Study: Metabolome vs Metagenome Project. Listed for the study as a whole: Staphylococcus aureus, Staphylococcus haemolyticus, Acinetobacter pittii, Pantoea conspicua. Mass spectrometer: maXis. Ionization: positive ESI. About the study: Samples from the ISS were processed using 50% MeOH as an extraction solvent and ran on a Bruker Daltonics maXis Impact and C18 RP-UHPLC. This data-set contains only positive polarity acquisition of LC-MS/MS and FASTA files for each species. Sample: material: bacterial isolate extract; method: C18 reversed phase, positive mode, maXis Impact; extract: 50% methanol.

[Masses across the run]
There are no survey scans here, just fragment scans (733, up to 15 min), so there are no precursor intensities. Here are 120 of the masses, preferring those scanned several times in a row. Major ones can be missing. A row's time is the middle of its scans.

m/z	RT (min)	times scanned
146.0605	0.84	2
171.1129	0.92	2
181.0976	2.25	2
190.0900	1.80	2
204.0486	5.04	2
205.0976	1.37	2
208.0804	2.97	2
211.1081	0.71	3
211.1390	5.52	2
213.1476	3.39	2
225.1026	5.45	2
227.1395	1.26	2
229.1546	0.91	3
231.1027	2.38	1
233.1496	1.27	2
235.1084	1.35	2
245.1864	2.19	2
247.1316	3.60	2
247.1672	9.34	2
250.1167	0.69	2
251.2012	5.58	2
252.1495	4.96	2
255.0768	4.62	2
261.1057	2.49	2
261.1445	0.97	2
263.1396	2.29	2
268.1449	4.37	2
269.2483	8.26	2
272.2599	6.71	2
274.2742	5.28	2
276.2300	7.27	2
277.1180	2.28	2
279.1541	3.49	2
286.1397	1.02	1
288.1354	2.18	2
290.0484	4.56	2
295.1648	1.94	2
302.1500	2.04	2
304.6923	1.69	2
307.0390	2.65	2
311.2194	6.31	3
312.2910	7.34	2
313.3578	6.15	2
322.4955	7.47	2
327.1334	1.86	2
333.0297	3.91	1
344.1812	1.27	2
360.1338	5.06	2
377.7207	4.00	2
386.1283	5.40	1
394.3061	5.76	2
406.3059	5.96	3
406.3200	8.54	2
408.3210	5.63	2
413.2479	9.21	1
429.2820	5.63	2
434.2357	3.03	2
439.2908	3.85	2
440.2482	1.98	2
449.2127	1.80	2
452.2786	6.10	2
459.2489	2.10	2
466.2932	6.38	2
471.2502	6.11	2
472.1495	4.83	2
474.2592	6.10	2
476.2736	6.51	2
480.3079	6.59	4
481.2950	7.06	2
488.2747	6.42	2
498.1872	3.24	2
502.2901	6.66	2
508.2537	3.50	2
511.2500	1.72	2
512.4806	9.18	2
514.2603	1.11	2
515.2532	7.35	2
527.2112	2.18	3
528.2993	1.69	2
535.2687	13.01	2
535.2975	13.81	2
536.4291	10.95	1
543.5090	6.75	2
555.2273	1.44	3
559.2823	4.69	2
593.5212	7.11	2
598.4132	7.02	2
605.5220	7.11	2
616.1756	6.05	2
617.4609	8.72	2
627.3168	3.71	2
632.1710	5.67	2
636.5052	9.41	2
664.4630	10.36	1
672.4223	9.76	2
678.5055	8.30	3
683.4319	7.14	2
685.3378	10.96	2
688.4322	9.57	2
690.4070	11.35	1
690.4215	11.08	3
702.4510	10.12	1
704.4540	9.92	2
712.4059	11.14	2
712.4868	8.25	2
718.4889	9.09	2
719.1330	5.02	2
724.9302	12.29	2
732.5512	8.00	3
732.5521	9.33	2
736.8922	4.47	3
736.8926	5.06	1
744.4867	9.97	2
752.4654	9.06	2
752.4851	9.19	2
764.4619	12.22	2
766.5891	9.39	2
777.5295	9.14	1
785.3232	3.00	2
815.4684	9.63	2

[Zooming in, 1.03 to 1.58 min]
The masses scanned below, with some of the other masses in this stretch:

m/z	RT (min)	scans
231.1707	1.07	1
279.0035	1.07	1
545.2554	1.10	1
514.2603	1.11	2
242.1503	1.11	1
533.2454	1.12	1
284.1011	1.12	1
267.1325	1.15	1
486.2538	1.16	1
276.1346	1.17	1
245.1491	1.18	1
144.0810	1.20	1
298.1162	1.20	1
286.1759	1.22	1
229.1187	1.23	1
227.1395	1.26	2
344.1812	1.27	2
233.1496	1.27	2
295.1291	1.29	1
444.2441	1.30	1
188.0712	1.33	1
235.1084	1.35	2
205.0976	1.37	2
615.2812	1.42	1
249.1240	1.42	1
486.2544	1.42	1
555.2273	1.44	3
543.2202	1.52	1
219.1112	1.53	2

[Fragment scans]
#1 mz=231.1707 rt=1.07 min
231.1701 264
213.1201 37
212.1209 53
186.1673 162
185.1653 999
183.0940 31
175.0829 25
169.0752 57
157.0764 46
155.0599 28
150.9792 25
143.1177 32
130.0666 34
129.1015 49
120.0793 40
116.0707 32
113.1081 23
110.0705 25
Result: Ion C11H23N2O3+, likely [M+H]+ of C11H22N2O3; structure open. Confidence 0.84.
Peaks:
  231.1701 C11H23N2O3+ (precursor)
  185.1653 C10H21N2O+ (loss of CH2O2)
  129.1015 C6H13N2O+

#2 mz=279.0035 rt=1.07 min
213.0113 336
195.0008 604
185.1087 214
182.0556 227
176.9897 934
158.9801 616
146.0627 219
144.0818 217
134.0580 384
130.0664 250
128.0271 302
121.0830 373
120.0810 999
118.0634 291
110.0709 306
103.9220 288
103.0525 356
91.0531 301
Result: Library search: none. No confident formula.

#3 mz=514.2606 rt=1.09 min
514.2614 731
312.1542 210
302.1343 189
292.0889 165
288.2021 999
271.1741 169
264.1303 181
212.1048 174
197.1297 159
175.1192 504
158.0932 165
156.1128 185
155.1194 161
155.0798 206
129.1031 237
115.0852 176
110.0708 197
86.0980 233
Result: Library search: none. No confident formula. Fragments with one fitting formula: 110.0708 C5H8N3+.

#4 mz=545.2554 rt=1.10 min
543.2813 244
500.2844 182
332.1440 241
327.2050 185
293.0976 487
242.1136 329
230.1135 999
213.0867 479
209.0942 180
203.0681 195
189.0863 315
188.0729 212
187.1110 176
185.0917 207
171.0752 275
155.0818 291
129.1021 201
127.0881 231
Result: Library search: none. No confident formula.

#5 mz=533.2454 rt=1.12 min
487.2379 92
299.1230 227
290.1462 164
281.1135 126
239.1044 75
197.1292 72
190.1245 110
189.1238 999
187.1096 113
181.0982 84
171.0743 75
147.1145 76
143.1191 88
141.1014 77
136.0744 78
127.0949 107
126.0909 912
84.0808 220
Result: Ion C22H37N4O11+, likely [M+H]+ of C22H36N4O11; structure open. Confidence 0.93. Likely class: Carboxylic acids and derivatives.
Peaks:
  487.2379 C21H35N4O9+ (loss of CH2O2)
  299.1230 C13H19N2O6+
  281.1135 C13H17N2O5+
  197.1292 C10H17N2O2+
  189.1238 C8H17N2O3+
  187.1096 C11H13N3+•
  141.1014 C7H13N2O+
  126.0909 C7H12NO+
  84.0808 C5H10N+
Possible structures for C22H36N4O11 [M+H]+ (probability):
  CC(=O)NCCCCC(NC(=O)CC(O)(CC(=O)NC(CCCCNC(C)=O)C(=O)O)C(=O)O)C(=O)O (in silico) 0.18
  none of these 0.82

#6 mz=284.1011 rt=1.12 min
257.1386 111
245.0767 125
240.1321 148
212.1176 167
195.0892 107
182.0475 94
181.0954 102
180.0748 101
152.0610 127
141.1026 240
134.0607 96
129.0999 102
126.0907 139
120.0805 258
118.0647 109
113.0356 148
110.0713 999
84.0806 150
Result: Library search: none. No confident formula. Fragments with one fitting formula: 141.1026 C7H13N2O+, 120.0805 C8H10N+, 118.0647 C8H8N+, 84.0806 C5H10N+.

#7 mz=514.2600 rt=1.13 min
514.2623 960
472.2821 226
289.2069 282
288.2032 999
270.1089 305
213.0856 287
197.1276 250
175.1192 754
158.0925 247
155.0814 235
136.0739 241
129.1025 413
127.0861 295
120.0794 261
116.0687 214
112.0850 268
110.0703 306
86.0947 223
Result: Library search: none. No confident formula. Fragments with one fitting formula: 129.1025 C6H13N2O+, 110.0703 C5H8N3+.

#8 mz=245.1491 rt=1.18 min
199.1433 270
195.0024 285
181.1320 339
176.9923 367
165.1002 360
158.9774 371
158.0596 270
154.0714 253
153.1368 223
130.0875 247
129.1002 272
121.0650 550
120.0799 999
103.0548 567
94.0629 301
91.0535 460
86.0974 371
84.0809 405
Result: Best ion formula, uncertain: C11H21N2O4+. This spectrum alone may not be enough to confirm it.

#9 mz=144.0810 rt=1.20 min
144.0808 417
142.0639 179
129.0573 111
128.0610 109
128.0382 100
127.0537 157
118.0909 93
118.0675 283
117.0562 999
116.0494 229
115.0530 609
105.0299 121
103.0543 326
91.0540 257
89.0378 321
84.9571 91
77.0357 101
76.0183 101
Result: Composition C10H10N+; not identified further. Confidence 0.99.
Peaks:
  144.0808 C10H10N+ (precursor)
  129.0573 C9H7N+•
  128.0610 C10H8+•
  127.0537 C10H7+ (loss of NH3)
  117.0562 C8H7N+•
  116.0494 C8H6N+ (loss of C2H4)
  103.0543 C8H7+ (loss of C2H3N)
  91.0540 C7H7+ (loss of C3H3N)
  89.0378 C7H5+ (loss of C3H5N)

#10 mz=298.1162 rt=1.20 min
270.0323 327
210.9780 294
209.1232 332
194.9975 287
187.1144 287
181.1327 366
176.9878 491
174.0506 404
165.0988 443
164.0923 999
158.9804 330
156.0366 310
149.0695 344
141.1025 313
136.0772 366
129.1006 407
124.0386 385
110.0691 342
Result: Composition C14H17N3NaO3+; not identified further. Another ion of the same compound would help confirm this.

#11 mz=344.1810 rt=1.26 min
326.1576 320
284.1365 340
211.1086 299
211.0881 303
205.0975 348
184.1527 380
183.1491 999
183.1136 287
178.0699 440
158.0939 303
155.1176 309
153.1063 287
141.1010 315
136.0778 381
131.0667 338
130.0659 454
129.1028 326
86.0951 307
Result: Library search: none. No confident formula. Precursor loses C8H13NO5 to 141.1010. Fragments with one fitting formula: 130.0659 C9H8N+, 129.1028 C6H13N2O+.

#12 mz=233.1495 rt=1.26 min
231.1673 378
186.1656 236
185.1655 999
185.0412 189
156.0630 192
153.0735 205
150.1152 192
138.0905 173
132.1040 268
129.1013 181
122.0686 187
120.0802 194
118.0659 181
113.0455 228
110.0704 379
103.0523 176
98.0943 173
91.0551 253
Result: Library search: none. No confident formula. Fragments with one fitting formula: 110.0704 C5H8N3+.

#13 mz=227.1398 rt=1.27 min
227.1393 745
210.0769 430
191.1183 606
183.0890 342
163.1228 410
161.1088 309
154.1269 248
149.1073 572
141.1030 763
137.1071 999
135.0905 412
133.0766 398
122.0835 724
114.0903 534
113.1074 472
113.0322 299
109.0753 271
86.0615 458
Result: Ion C11H19N2O3+, likely [M+H]+ of C11H18N2O3; structure open. A better scan would help confirm this. Confidence 0.70.
Peaks:
  227.1393 C11H19N2O3+ (precursor)
  191.1183 C11H15N2O+ (loss of 2 H2O)
  183.0890 C9H13NO3+•
  163.1228 C10H15N2+ (loss of CH2O2 + H2O)
  149.1073 C9H13N2+ (loss of C2H6O3)
  141.1030 C7H13N2O+ (loss of C4H6O2)
  137.1071 C8H13N2+ (loss of C3H6O3)
  135.0905 C8H11N2+ (loss of C3H8O3)
  133.0766 C8H9N2+
  122.0835 C7H10N2+•
  114.0903 C6H12NO+
  113.1074 C6H13N2+
  109.0753 C6H9N2+

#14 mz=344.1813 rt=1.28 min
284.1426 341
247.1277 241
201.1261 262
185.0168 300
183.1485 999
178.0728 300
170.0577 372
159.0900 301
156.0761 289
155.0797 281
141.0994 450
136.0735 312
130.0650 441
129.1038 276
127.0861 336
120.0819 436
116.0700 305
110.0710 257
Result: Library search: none. No confident formula. Fragments with one fitting formula: 156.0761 C6H10N3O2+, 130.0650 C9H8N+, 116.0700 C5H10NO2+.

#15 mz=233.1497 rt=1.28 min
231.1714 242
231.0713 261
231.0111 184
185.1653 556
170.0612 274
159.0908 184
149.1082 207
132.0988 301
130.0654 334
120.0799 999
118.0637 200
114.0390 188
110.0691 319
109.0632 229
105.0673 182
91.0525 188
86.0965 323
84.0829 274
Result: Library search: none. Candidate ion formulas, none certain: C10H21N2O4+ 0.16. Fragments with one fitting formula: 159.0908 C10H11N2+, 86.0965 C5H12N+.

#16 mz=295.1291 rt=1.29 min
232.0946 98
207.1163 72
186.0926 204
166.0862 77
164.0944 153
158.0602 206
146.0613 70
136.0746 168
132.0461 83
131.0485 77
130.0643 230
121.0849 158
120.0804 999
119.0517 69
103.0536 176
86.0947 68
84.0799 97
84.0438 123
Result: Ion C14H19N2O5+, likely [M+H]+ of C14H18N2O5; structure open. Confidence 0.98. Likely class: Carboxylic acids and derivatives.
Peaks:
  166.0862 C9H12NO2+
  164.0944 C9H12N2O+•
  158.0602 C10H8NO+
  136.0746 C8H10NO+
  131.0485 C9H7O+
  130.0643 C9H8N+
  120.0804 C8H10N+
  103.0536 C8H7+
  84.0799 C5H10N+
  84.0438 C4H6NO+
Possible structures for C14H18N2O5 [M+H]+ (probability):
  Glutamylphenylalanine, NC(CCC(=O)NC(Cc1ccccc1)C(=O)O)C(=O)O 0.34
  Gaburedin A, O=C(O)CCCNC(=O)NC(Cc1ccccc1)C(=O)O 0.04
  none of these 0.62

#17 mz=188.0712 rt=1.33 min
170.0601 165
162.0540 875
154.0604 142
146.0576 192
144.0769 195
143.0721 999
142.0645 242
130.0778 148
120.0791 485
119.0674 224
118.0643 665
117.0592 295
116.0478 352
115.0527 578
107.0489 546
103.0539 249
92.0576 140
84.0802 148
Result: Composition C11H10NO2+; not identified further. Some main peaks are unassigned, so the spectrum may be mixed.

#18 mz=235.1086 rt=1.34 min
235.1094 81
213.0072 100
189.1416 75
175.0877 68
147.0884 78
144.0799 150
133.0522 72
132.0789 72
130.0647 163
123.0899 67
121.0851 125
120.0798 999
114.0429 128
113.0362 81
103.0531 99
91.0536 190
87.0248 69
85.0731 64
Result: Best ion formula, uncertain: C12H15N2O3+. Confidence 0.60.
Peaks:
  235.1094 C12H15N2O3+ (precursor)
  144.0799 C10H10N+ (loss of C2H5NO3)
  130.0647 C9H8N+
  120.0798 C8H10N+
  91.0536 C7H7+

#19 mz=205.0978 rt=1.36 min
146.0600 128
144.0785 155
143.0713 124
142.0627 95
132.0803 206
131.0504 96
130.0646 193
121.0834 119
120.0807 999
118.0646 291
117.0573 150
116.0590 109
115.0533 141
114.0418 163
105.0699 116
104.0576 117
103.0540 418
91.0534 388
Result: Ion C11H13N2O2+, likely [M+H]+ of C11H12N2O2; structure open. Confidence 0.91.
Peaks:
  146.0600 C9H8NO+ (loss of C2H5NO)
  132.0803 C9H10N+ (loss of C2H3NO2)
  130.0646 C9H8N+ (loss of C2H5NO2)
  120.0807 C8H10N+ (loss of C3H3NO2)
  118.0646 C8H8N+ (loss of C3H5NO2)
  117.0573 C8H7N+•
  115.0533 C9H7+ (loss of C2H6N2O2)
  105.0699 C8H9+
  103.0540 C8H7+
  91.0534 C7H7+
Possible structures for C11H12N2O2 [M+H]+ (probability):
  O=C1CNC(=O)C(Cc2ccccc2)N1 0.32
  3-[(1S)-1-amino-2-phenylethyl]-4H-1,2-oxazol-5-one, NC(Cc1ccccc1)C1=NOC(=O)C1 0.04
  none of these 0.64

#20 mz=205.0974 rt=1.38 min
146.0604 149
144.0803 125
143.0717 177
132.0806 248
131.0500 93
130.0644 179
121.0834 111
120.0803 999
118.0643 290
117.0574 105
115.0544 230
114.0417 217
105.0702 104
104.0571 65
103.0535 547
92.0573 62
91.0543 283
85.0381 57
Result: Composition C11H13N2O2+; not identified further. Confidence 0.97. Likely class: Carboxylic acids and derivatives.
Peaks:
  146.0604 C9H8NO+ (loss of C2H5NO)
  144.0803 C10H10N+ (loss of CH3NO2)
  132.0806 C9H10N+ (loss of C2H3NO2)
  130.0644 C9H8N+ (loss of C2H5NO2)
  120.0803 C8H10N+ (loss of C3H3NO2)
  118.0643 C8H8N+ (loss of C3H5NO2)
  117.0574 C8H7N+•
  115.0544 C9H7+ (loss of C2H6N2O2)
  105.0702 C8H9+
  103.0535 C8H7+
  91.0543 C7H7+

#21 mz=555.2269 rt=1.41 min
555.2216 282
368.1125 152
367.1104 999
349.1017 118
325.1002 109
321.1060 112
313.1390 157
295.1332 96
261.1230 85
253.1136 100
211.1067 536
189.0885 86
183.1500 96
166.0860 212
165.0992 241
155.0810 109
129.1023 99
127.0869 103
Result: Ion C22H36N4NaO11+, likely [M+Na]+ of C22H36N4O11; structure open. Confidence 0.87.
Peaks:
  555.2216 C22H36N4NaO11+ (precursor)
  349.1017 C14H18N2NaO7+
  295.1332 C19H19O3+
  261.1230 C14H17N2O3+
  253.1136 C7H17N4O6+
  211.1067 C10H15N2O3+
  189.0885 C10H14NaO2+
  183.1500 C10H19N2O+
  166.0860 C9H12NO2+
  165.0992 C7H14N2NaO+
  155.0810 C7H11N2O2+
  129.1023 C6H13N2O+
  127.0869 C6H11N2O+
Possible structures for C22H36N4O11 [M+Na]+ (probability):
  CC(=O)NCCCCC(NC(=O)CC(O)(CC(=O)NC(CCCCNC(C)=O)C(=O)O)C(=O)O)C(=O)O (in silico) 0.20
  none of these 0.80

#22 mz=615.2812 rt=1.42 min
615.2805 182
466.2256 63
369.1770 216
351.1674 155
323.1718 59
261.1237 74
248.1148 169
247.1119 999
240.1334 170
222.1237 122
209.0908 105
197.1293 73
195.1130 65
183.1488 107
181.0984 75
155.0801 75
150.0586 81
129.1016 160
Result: Ion C26H43N6O9S+, likely [M+H]+ of C26H42N6O9S; structure open. Confidence 0.91. Likely class: Polypeptides.
Peaks:
  615.2805 C26H43N6O9S+ (precursor)
  369.1770 C16H25N4O6+
  323.1718 C15H23N4O4+
  261.1237 C14H17N2O3+
  240.1334 C11H18N3O3+
  222.1237 C11H16N3O2+
  197.1293 C10H17N2O2+
  195.1130 C10H15N2O2+
  183.1488 C10H19N2O+
  150.0586 C5H12NO2S+
  129.1016 C6H13N2O+
Possible structures for C26H42N6O9S [M+H]+ (probability):
  CSCCC(NC(=O)C1CCCN1C(=O)C(CCC(=O)O)NC(=O)C(CCCCN)NC(=O)C1CCC(=O)N1)C(=O)O (in silico) 0.21
  none of these 0.79

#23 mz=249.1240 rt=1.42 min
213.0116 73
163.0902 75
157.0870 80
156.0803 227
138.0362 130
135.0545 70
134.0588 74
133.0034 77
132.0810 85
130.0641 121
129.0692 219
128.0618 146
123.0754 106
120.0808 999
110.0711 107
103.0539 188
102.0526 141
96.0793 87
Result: Ion C13H17N2O3+, likely [M+H]+ of C13H16N2O3; structure open. Confidence 0.78.
Peaks:
  156.0803 C11H10N+ (loss of C2H7NO3)
  135.0545 C7H7N2O+
  132.0810 C9H10N+
  130.0641 C9H8N+
  129.0692 C10H9+
  128.0618 C10H8+•
  123.0754 C3H11N2O3+
  120.0808 C8H10N+
  103.0539 C8H7+

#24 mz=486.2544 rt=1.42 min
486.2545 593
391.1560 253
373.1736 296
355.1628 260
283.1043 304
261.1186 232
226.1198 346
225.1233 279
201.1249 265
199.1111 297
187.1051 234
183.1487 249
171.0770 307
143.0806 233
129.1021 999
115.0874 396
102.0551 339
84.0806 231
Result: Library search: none. No confident formula. Fragments with one fitting formula: 143.0806 C6H11N2O2+, 115.0874 C5H11N2O+, 102.0551 C4H8NO2+, 84.0806 C5H10N+.

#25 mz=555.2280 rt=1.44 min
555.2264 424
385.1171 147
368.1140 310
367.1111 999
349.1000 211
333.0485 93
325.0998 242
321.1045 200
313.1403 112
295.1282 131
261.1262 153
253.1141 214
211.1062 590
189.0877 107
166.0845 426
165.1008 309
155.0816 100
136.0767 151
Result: Ion C22H36N4NaO11+, likely [M+Na]+ of C22H36N4O11; structure open. Confidence 0.88.
Peaks:
  555.2264 C22H36N4NaO11+ (precursor)
  385.1171 C9H22N4NaO11+
  155.0816 C7H11N2O2+
Possible structures for C22H36N4O11 [M+Na]+ (probability):
  CC(=O)NCCCCC(NC(=O)CC(O)(CC(=O)NC(CCCCNC(C)=O)C(=O)O)C(=O)O)C(=O)O (in silico) 0.20
  none of these 0.80

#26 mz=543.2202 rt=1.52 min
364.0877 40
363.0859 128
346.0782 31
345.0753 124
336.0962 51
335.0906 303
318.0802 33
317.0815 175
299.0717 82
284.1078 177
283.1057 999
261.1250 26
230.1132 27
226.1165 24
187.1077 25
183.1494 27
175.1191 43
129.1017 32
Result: Composition C28H32N4NaO6+; not identified further. Confidence 0.98. Likely class: Carboxylic acids and derivatives.
Peaks:
  363.0859 C21H15O6+
  345.0753 C21H13O5+
  317.0815 C20H13O4+
  299.0717 C20H11O3+
  175.1191 C6H15N4O2+

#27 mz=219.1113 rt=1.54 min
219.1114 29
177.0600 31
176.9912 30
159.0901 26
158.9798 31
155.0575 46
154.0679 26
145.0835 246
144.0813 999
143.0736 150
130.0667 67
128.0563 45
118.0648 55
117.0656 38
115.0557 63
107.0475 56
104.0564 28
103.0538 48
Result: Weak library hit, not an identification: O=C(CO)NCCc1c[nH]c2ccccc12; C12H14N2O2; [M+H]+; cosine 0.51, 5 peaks. No confident formula. Fragments with one fitting formula: 144.0813 C10H10N+, 118.0648 C8H8N+.

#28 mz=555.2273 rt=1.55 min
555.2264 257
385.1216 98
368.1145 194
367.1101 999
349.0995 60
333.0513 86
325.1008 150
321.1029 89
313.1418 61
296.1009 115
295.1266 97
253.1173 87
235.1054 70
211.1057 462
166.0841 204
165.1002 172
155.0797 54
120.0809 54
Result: Ion C22H36N4NaO11+, likely [M+Na]+ of C22H36N4O11; structure open. Confidence 0.90.
Peaks:
  555.2264 C22H36N4NaO11+ (precursor)
  253.1173 C12H17N2O4+
  235.1054 C10H16N2NaO3+
  211.1057 C8H16N2NaO3+
  166.0841 C7H13NNaO2+
  165.1002 C7H14N2NaO+
  155.0797 C5H12N2NaO2+
  120.0809 C8H10N+
Possible structures for C22H36N4O11 [M+Na]+ (probability):
  CC(=O)NCCCCC(NC(=O)CC(O)(CC(=O)NC(CCCCNC(C)=O)C(=O)O)C(=O)O)C(=O)O (in silico) 0.20
  none of these 0.80

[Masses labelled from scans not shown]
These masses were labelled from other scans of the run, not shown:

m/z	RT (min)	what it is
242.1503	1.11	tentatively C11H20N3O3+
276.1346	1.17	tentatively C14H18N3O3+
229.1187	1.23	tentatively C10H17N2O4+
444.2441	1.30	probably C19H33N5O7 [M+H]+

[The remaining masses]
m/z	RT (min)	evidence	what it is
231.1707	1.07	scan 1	probably C11H22N2O3 [M+H]+
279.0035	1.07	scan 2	no label
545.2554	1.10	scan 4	no label
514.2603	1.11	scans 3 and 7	no label
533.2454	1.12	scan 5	probably C22H36N4O11 [M+H]+
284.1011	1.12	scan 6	no label
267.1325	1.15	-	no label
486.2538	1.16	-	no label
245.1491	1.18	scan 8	tentatively C11H21N2O4+
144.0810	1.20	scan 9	C10H10N+
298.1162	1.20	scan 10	probably C14H17N3NaO3+
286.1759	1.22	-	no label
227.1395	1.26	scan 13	probably C11H18N2O3 [M+H]+
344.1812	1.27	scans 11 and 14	no label
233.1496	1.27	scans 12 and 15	no label
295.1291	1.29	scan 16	probably C14H18N2O5 [M+H]+
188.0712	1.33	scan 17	probably C11H10NO2+ (the spectrum may be mixed)
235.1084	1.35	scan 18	tentatively C12H15N2O3+
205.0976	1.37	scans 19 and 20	probably C11H12N2O2 [M+H]+
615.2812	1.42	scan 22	probably C26H42N6O9S [M+H]+
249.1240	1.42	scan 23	probably C13H16N2O3 [M+H]+
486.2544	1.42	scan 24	no label
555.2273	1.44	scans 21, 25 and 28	probably C22H36N4O11 [M+Na]+
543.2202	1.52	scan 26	C28H32N4NaO6+
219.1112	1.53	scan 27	no label